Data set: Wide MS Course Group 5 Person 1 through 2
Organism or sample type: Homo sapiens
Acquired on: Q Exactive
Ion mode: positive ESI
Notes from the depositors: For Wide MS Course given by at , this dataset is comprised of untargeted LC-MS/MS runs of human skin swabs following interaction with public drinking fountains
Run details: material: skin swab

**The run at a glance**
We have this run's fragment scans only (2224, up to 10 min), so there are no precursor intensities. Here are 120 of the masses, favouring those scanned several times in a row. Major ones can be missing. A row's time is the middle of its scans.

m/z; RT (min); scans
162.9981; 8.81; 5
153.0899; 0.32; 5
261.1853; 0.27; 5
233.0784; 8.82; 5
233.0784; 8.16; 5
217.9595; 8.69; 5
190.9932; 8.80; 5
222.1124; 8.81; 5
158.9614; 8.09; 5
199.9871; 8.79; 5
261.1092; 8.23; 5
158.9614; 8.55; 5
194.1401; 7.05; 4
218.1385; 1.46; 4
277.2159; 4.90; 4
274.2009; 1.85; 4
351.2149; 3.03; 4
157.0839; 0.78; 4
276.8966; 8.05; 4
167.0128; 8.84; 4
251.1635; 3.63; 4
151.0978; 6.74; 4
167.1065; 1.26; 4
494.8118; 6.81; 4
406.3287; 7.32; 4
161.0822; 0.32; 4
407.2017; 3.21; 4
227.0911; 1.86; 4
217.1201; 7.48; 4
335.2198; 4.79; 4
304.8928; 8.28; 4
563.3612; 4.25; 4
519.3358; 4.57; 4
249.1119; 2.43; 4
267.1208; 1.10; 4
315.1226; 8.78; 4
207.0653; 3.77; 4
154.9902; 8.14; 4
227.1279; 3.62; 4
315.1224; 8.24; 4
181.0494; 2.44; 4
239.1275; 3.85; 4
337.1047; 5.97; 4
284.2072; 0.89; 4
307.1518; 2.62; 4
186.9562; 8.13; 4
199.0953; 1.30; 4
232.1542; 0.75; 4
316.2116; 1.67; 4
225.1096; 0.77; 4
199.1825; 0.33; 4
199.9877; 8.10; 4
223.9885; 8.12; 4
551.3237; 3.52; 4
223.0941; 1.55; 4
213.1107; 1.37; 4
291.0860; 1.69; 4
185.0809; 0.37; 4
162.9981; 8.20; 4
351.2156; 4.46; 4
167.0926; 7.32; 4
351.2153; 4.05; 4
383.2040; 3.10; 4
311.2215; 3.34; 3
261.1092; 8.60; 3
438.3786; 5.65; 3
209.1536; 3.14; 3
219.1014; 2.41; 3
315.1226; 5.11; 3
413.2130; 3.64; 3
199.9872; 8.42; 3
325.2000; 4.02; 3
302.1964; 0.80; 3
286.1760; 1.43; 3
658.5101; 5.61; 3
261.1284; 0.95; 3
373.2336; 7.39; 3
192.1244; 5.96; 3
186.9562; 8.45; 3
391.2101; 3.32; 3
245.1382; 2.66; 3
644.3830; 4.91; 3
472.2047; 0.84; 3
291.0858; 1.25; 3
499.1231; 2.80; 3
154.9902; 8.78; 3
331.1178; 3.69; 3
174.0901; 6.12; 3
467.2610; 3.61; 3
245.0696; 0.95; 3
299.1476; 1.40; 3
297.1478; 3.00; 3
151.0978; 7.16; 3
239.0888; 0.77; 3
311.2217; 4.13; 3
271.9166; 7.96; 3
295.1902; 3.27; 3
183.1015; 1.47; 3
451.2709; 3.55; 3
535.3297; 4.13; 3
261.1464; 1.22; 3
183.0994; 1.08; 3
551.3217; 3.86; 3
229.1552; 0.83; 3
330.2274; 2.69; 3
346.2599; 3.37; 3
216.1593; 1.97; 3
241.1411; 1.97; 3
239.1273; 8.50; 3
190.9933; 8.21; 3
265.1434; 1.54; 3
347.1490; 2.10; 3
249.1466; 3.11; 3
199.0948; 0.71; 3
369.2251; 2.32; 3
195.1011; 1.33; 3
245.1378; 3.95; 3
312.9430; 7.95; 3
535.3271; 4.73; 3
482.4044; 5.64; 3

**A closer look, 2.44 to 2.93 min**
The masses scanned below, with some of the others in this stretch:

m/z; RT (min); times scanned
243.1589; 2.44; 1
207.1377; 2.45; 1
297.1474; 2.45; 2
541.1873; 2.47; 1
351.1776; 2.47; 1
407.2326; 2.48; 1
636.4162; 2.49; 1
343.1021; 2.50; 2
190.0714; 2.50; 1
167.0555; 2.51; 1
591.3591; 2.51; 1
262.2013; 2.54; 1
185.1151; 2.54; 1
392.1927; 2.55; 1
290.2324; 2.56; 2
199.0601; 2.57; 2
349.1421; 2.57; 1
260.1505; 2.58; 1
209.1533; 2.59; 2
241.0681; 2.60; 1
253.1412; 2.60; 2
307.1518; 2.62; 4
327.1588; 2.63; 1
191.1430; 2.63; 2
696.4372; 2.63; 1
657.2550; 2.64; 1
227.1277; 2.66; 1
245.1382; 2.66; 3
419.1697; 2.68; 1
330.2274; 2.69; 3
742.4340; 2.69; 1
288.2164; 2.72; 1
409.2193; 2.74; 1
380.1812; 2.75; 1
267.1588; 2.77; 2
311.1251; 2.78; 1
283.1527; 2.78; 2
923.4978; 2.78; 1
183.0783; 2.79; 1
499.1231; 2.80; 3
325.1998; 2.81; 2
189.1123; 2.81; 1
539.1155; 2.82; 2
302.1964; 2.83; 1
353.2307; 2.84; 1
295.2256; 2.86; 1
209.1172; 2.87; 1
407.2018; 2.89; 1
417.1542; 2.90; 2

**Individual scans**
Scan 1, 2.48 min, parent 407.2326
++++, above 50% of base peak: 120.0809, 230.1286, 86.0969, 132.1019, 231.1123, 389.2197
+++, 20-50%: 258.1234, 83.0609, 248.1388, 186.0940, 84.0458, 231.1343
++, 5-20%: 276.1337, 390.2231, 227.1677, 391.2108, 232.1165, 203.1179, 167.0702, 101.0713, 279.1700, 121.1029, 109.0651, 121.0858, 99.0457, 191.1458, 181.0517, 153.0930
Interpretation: Low-mass fragments fit 132.1019 C6H14NO2+, 120.0809 C8H10N+, 109.0651 C7H9O+, 101.0713 C4H9N2O+, 86.0969 C5H12N+, 83.0609 C4H7N2+.

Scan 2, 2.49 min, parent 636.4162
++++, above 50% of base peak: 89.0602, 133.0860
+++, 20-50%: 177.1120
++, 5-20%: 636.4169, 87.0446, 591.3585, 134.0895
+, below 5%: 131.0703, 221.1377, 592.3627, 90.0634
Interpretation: C28H62NO14+; most likely C28H58O14 as [M+NH4]+. No structure assigned.
Peaks:
m/z 87.0446 C4H7O2+
m/z 89.0602 C4H9O2+
m/z 131.0703 C6H11O3+
m/z 133.0860 C6H13O3+
m/z 177.1120 C8H17O4+
m/z 221.1377 C10H21O5+
m/z 591.3585 C26H55O14+ (loss of C2H7N)
m/z 636.4169 C28H62NO14+ (precursor)
Structure candidates for C28H58O14 [M+NH4]+, most likely first:
0.19 CCOCCOCCOCCOCCOCCOCCOCCOCCOCCOCCOCCOCCOCCO
0.13 OCCOCCOCCOCCOCCOCCOCCCCOCCOCCOCCOCCOCCOCCO (in silico)
0.68 other

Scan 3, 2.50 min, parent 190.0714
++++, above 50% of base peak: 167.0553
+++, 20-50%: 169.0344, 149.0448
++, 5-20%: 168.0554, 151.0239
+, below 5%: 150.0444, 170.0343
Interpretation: Likely siloxane background ion.

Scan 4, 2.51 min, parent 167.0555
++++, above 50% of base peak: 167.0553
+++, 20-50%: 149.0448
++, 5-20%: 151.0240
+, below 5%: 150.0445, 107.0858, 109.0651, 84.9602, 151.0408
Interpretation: Tentative formulas, best first: C6H15OS2+ 0.58. Top candidate: [M+H]+ of C6H14OS2. Under C6H15OS2+: peaks explained: 151.0240 C5H11OS2+, 149.0448 C6H13S2+. Neutral losses: H2O to 149.0448.

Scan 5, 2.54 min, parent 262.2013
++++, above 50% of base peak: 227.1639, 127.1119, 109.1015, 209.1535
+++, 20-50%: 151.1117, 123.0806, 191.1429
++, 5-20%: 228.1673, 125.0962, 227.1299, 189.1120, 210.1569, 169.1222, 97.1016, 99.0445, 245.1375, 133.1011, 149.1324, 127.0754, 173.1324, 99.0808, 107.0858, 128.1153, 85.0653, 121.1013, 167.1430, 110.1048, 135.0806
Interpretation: C13H28NO4+; most likely C13H24O4 as [M+NH4]+. No structure assigned.
Peaks:
m/z 85.0653 C5H9O+
m/z 97.1016 C7H13+
m/z 99.0445 C5H7O2+
m/z 99.0808 C6H11O+
m/z 107.0858 C8H11+
m/z 109.1015 C8H13+
m/z 127.0754 C7H11O2+
m/z 127.1119 C8H15O+
m/z 133.1011 C10H13+
m/z 149.1324 C11H17+
m/z 151.1117 C10H15O+
m/z 167.1430 C11H19O+
m/z 169.1222 C10H17O2+
m/z 173.1324 C13H17+
m/z 189.1120 C9H17O4+ (loss of C4H11N)
m/z 191.1429 C13H19O+
m/z 209.1535 C13H21O2+ (loss of 2 H2O + NH3)
m/z 227.1639 C13H23O3+ (loss of H2O + NH3)
Structure candidates for C13H24O4 [M+NH4]+, most likely first:
0.11 CC(=O)CCC(O)C1(C)CCC(C(C)(C)O)O1
0.89 other

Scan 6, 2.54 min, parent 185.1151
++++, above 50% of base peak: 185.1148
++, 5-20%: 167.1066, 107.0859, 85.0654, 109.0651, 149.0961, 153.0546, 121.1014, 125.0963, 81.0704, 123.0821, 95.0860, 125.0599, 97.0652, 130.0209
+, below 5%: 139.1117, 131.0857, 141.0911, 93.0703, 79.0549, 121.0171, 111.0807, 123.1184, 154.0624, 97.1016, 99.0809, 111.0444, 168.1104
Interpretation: Low-mass fragments fit 141.0911 C8H13O2+, 125.0599 C7H9O2+, 111.0807 C7H11O+, 111.0444 C6H7O2+, 109.0651 C7H9O+.

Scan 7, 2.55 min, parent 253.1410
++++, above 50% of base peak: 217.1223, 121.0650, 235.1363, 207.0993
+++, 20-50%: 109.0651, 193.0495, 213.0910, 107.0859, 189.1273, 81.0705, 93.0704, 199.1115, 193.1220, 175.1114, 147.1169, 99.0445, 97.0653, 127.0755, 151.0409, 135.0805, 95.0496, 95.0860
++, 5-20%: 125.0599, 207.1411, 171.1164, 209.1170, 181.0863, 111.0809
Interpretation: Neutral losses: C2H6O to 207.0993. Low-mass fragments fit 127.0755 C7H11O2+, 111.0809 C7H11O+, 99.0445 C5H7O2+, 97.0653 C6H9O+, 95.0860 C7H11+, 81.0705 C6H9+.

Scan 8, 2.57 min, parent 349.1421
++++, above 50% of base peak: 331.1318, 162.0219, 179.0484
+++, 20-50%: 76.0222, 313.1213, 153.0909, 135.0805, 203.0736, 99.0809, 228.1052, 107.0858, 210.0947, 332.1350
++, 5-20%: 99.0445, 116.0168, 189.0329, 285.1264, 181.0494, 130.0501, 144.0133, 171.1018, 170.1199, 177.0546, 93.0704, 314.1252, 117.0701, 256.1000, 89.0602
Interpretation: C14H25N2O6S+; most likely C14H24N2O6S as [M+H]+. No structure assigned. Class: Carboxylic acids and derivatives.
Peaks:
m/z 76.0222 C2H6NS+
m/z 89.0602 C4H9O2+
m/z 93.0704 C7H9+
m/z 99.0445 C5H7O2+
m/z 99.0809 C6H11O+
m/z 107.0858 C8H11+
m/z 116.0168 C4H6NOS+
m/z 117.0701 C9H9+
m/z 130.0501 C5H8NO3+
m/z 153.0909 C9H13O2+
m/z 162.0219 C5H8NO3S+
m/z 171.1018 C9H15O3+
m/z 177.0546 C10H9O3+
m/z 181.0494 C9H9O4+
m/z 203.0736 C9H15O3S+
m/z 210.0947 C11H16NOS+
m/z 228.1052 C11H18NO2S+
m/z 256.1000 C12H18NO3S+ (loss of C2H7NO3)
m/z 285.1264 C13H21N2O3S+ (loss of CH2O2 + H2O)
m/z 313.1213 C14H21N2O4S+ (loss of 2 H2O)
m/z 331.1318 C14H23N2O5S+ (loss of H2O)
Structure candidates for C14H24N2O6S [M+H]+, most likely first:
0.10 CCCCCC(=O)C(CC(=O)O)SCC(N)C(=O)NCC(=O)O (in silico)
0.90 other

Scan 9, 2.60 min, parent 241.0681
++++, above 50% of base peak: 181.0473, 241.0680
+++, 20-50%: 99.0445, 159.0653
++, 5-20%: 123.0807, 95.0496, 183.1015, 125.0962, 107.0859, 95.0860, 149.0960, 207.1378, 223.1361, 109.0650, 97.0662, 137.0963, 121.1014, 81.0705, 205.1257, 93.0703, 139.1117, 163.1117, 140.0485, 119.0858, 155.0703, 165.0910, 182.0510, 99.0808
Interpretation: Composition C9H14NaO6+; not identified further.
Peaks:
m/z 81.0705 C6H9+
m/z 93.0703 C7H9+
m/z 95.0496 C6H7O+
m/z 95.0860 C7H11+
m/z 99.0445 C5H7O2+
m/z 99.0808 C6H11O+
m/z 109.0650 C7H9O+
m/z 155.0703 C8H11O3+ (loss of CH3NaO3)
m/z 159.0653 C7H11O4+ (loss of C2H3NaO2)
m/z 181.0473 C7H10NaO4+ (loss of C2H4O2)
m/z 241.0680 C9H14NaO6+ (precursor)
Structure candidates for C9H14O6 [M+Na]+, most likely first:
0.26 triacetin, CC(=O)OCC(COC(C)=O)OC(C)=O
0.08 3-acetyloxy-2-(acetyloxymethyl)-2-methylpropanoic acid, CC(=O)OCC(C)(COC(C)=O)C(=O)O
0.66 other

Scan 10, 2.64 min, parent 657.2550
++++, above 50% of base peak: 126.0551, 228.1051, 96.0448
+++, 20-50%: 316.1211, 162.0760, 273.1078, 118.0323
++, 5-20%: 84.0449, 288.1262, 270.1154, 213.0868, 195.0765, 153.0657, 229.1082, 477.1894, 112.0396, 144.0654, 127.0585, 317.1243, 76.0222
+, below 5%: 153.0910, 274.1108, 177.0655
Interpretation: Low-mass fragments fit 144.0654 C6H10NO3+, 126.0551 C6H8NO2+, 112.0396 C5H6NO2+, 96.0448 C5H6NO+, 84.0449 C4H6NO+.

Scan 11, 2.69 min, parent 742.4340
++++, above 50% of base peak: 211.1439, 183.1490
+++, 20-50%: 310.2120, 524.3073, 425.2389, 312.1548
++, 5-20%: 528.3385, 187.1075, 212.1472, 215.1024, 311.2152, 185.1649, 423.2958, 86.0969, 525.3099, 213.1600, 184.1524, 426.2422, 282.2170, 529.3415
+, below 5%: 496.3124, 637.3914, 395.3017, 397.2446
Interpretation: C34H60N7O11+; most likely C34H59N7O11 as [M+H]+. No structure assigned.
Peaks:
m/z 86.0969 C5H12N+
m/z 183.1490 C10H19N2O+
m/z 185.1649 C10H21N2O+
m/z 187.1075 C8H15N2O3+
m/z 211.1439 C11H19N2O2+
m/z 213.1600 C11H21N2O2+
m/z 215.1024 C9H15N2O4+
m/z 282.2170 C15H28N3O2+
m/z 310.2120 C16H28N3O3+
m/z 312.1548 C14H22N3O5+
m/z 637.3914 C31H53N6O8+

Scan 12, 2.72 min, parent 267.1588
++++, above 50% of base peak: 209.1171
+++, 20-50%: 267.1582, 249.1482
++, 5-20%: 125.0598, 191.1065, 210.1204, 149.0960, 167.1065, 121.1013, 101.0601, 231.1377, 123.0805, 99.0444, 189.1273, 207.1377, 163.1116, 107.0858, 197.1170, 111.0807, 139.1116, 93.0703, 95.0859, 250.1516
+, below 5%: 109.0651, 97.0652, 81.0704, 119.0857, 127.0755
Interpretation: Composition C15H23O4+; not identified further.
Peaks:
m/z 81.0704 C6H9+
m/z 93.0703 C7H9+
m/z 95.0859 C7H11+
m/z 97.0652 C6H9O+
m/z 99.0444 C5H7O2+
m/z 101.0601 C5H9O2+
m/z 107.0858 C8H11+
m/z 109.0651 C7H9O+
m/z 111.0807 C7H11O+
m/z 119.0857 C9H11+
m/z 125.0598 C7H9O2+
m/z 127.0755 C7H11O2+
m/z 139.1116 C9H15O+
m/z 149.0960 C10H13O+
m/z 163.1116 C11H15O+
m/z 167.1065 C10H15O2+
m/z 189.1273 C13H17O+ (loss of C2H6O3)
m/z 191.1065 C12H15O2+ (loss of C3H8O2)
m/z 197.1170 C11H17O3+ (loss of C4H6O)
m/z 207.1377 C13H19O2+ (loss of C2H4O2)
m/z 209.1171 C12H17O3+ (loss of C3H6O)
m/z 231.1377 C15H19O2+ (loss of 2 H2O)
m/z 249.1482 C15H21O3+ (loss of H2O)
m/z 267.1582 C15H23O4+ (precursor)

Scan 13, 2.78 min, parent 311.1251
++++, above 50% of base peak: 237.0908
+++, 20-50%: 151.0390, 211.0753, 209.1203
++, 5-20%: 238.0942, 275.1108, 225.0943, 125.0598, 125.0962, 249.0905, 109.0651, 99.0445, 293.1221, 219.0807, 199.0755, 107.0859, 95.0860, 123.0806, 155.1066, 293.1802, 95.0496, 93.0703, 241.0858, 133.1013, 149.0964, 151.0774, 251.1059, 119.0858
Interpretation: Low-mass fragments fit 149.0964 C10H13O+, 133.1013 C10H13+, 125.0598 C7H9O2+, 119.0858 C9H11+, 109.0651 C7H9O+, 107.0859 C8H11+, 99.0445 C5H7O2+, 95.0860 C7H11+, 95.0496 C6H7O+, 93.0703 C7H9+.

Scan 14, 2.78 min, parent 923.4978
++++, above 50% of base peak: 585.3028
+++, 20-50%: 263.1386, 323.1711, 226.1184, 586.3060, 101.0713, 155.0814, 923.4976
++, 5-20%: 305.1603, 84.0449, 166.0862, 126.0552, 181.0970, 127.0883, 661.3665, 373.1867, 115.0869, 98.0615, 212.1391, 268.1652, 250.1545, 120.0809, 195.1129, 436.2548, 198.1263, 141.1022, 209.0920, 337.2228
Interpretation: C45H67N10O11+; most likely C45H66N10O11 as [M+H]+. No structure assigned. Class: Polypeptides.
Peaks:
m/z 84.0449 C4H6NO+
m/z 101.0713 C4H9N2O+
m/z 115.0869 C5H11N2O+
m/z 120.0809 C8H10N+
m/z 126.0552 C6H8NO2+
m/z 141.1022 C7H13N2O+
m/z 155.0814 C7H11N2O2+
m/z 166.0862 C9H12NO2+
m/z 181.0970 C9H13N2O2+
m/z 195.1129 C10H15N2O2+
m/z 209.0920 C10H13N2O3+
m/z 212.1391 C10H18N3O2+
m/z 226.1184 C10H16N3O3+
m/z 250.1545 C13H20N3O2+
m/z 263.1386 C14H19N2O3+
m/z 268.1652 C13H22N3O3+
m/z 923.4976 C45H67N10O11+ (precursor)

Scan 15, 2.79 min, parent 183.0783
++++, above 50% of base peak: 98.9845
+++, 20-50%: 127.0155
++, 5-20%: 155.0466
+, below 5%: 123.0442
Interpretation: Best structure, with high confidence: Triethyl phosphate, CCOP(=O)(OCC)OCC (C6H15O4P, [M+H]+). Class: Organic phosphoric acids and derivatives.
Peaks:
m/z 98.9845 H4O4P+ (loss of C6H12)
m/z 127.0155 C2H8O4P+ (loss of C4H8)
m/z 155.0466 C4H12O4P+ (loss of C2H4)
Structure candidates for C6H15O4P [M+H]+, most likely first:
0.97 Triethyl phosphate, CCOP(=O)(OCC)OCC
0.03 other

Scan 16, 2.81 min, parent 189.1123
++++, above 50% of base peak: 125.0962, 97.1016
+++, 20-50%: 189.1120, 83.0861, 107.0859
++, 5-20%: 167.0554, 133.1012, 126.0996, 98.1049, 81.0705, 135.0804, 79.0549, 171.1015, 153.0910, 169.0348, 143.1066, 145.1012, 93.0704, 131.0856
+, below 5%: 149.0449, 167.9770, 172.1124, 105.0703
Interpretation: C9H17O4+; most likely C9H16O4 as [M+H]+. No structure assigned. Class: Fatty Acyls.
Peaks:
m/z 79.0549 C6H7+
m/z 81.0705 C6H9+
m/z 83.0861 C6H11+
m/z 93.0704 C7H9+
m/z 97.1016 C7H13+ (loss of C2H4O4)
m/z 105.0703 C8H9+
m/z 107.0859 C8H11+
m/z 143.1066 C8H15O2+ (loss of CH2O2)
m/z 153.0910 C9H13O2+ (loss of 2 H2O)
m/z 171.1015 C9H15O3+ (loss of H2O)
m/z 189.1120 C9H17O4+ (precursor)
Structure candidates for C9H16O4 [M+H]+, most likely first:
0.49 Azelaic acid, O=C(O)CCCCCCCC(=O)O
0.03 3-ethylheptanedioic acid, CCC(CCCC(=O)O)CC(=O)O
0.03 3,4-dimethylheptanedioic acid, CC(CCC(=O)O)C(C)CC(=O)O
0.45 other

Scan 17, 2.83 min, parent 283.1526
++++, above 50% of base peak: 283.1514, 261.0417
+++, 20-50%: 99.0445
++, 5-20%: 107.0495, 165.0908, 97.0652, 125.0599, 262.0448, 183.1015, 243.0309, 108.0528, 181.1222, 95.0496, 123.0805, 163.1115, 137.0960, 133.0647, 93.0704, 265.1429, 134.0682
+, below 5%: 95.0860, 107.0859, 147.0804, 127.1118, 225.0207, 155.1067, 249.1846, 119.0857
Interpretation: Low-mass fragments fit 155.1067 C9H15O2+, 127.1118 C8H15O+, 125.0599 C7H9O2+, 119.0857 C9H11+, 107.0859 C8H11+, 107.0495 C7H7O+, 99.0445 C5H7O2+, 97.0652 C6H9O+, 95.0860 C7H11+, 95.0496 C6H7O+, 93.0704 C7H9+.

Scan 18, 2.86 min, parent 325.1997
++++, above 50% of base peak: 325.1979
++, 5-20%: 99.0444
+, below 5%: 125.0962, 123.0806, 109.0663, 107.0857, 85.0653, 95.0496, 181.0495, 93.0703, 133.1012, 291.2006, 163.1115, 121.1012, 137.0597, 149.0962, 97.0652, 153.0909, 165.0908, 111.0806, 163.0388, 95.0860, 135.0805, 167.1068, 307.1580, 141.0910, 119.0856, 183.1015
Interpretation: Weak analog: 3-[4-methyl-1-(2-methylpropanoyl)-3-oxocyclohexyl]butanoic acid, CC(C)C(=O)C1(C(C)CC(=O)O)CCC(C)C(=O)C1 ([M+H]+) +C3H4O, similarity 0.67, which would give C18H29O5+. Tentative formulas, best first: C18H29O5+ 0.35. Low-mass fragments fit 149.0962 C10H13O+, 133.1012 C10H13+, 119.0856 C9H11+, 111.0806 C7H11O+, 107.0857 C8H11+, 99.0444 C5H7O2+, 97.0652 C6H9O+, 95.0860 C7H11+, 95.0496 C6H7O+, 93.0703 C7H9+, 85.0653 C5H9O+.

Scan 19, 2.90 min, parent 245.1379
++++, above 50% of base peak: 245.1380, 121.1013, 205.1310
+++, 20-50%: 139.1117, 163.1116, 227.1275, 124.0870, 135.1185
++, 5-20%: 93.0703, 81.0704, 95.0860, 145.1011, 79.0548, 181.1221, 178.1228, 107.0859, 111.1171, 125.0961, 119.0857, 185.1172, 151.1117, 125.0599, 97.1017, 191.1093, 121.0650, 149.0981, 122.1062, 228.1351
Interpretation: C12H21O5+; most likely C12H20O5 as [M+H]+. No structure assigned.
Peaks:
m/z 79.0548 C6H7+
m/z 81.0704 C6H9+
m/z 93.0703 C7H9+
m/z 95.0860 C7H11+
m/z 97.1017 C7H13+
m/z 107.0859 C8H11+
m/z 111.1171 C8H15+
m/z 119.0857 C9H11+
m/z 121.0650 C8H9O+
m/z 125.0599 C7H9O2+
m/z 139.1117 C9H15O+
m/z 145.1011 C11H13+
m/z 151.1117 C10H15O+ (loss of C2H6O4)
m/z 163.1116 C11H15O+
m/z 181.1221 C11H17O2+ (loss of CH2O2 + H2O)
m/z 185.1172 C10H17O3+ (loss of C2H4O2)
m/z 227.1275 C12H19O4+ (loss of H2O)
m/z 245.1380 C12H21O5+ (precursor)

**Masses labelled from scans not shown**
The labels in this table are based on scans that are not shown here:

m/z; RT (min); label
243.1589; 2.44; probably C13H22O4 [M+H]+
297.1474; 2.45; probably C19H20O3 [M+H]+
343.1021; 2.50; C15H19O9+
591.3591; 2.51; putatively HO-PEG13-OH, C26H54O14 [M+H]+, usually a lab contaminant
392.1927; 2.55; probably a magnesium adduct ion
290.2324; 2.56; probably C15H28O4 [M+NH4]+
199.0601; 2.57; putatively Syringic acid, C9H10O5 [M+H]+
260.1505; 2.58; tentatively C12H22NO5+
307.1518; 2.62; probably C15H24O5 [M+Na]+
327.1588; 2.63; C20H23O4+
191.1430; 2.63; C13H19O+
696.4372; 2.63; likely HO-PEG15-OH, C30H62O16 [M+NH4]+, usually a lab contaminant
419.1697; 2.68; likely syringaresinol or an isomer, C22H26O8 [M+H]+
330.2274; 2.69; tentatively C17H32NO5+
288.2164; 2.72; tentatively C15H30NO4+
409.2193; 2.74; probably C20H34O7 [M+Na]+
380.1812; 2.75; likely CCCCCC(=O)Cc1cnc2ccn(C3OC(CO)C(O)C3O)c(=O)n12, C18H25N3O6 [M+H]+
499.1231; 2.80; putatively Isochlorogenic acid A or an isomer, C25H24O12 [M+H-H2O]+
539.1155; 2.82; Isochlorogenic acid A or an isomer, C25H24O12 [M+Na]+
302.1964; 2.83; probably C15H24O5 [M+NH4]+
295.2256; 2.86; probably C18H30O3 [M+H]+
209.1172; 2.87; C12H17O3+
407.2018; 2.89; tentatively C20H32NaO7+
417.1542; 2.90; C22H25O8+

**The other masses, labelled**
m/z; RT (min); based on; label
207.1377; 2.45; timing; probably [M+H-2H2O]+ of the molecule that gives 243.1589 (C13H22O4)
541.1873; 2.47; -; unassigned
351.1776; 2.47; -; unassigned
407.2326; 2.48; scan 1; unassigned
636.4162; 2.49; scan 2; probably C28H58O14 [M+NH4]+, in a PEG-type series, so probably a contaminant
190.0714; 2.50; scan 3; probably a siloxane background ion
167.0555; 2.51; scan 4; unassigned
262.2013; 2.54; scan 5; probably C13H24O4 [M+NH4]+
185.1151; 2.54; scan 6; unassigned
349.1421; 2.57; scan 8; probably C14H24N2O6S [M+H]+
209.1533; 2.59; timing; probably [M+H-2H2O]+ of the molecule that gives 262.2013 (C13H24O4)
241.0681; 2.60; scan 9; C9H14NaO6+
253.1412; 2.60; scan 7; unassigned
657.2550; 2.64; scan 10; unassigned
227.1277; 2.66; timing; probably [M+H-H2O]+ of the molecule that gives 245.1382 (C12H20O5)
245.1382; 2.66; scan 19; probably C12H20O5 [M+H]+
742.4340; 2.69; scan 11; probably C34H59N7O11 [M+H]+
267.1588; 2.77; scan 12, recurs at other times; C15H23O4+ (perhaps background, or a peak's tail)
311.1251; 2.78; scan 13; unassigned
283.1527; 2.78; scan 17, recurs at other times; unassigned (perhaps background, or a peak's tail)
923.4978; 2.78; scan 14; probably C45H66N10O11 [M+H]+
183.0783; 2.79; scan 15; Triethyl phosphate, C6H15O4P [M+H]+, usually a lab contaminant
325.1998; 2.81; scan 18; unassigned
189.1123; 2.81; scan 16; probably C9H16O4 [M+H]+
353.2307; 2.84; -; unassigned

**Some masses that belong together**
- At 2.44 min, 2 masses probably come from one molecule, C13H22O4: 243.1589 [M+H]+ and 207.1377 [M+H-2H2O]+.
- At 2.54 min, 2 masses probably come from one molecule, C13H24O4: 262.2013 [M+NH4]+ and 209.1533 [M+H-2H2O]+.
- At 2.66 min, 2 masses probably come from one molecule, C12H20O5: 245.1382 [M+H]+ and 227.1277 [M+H-H2O]+.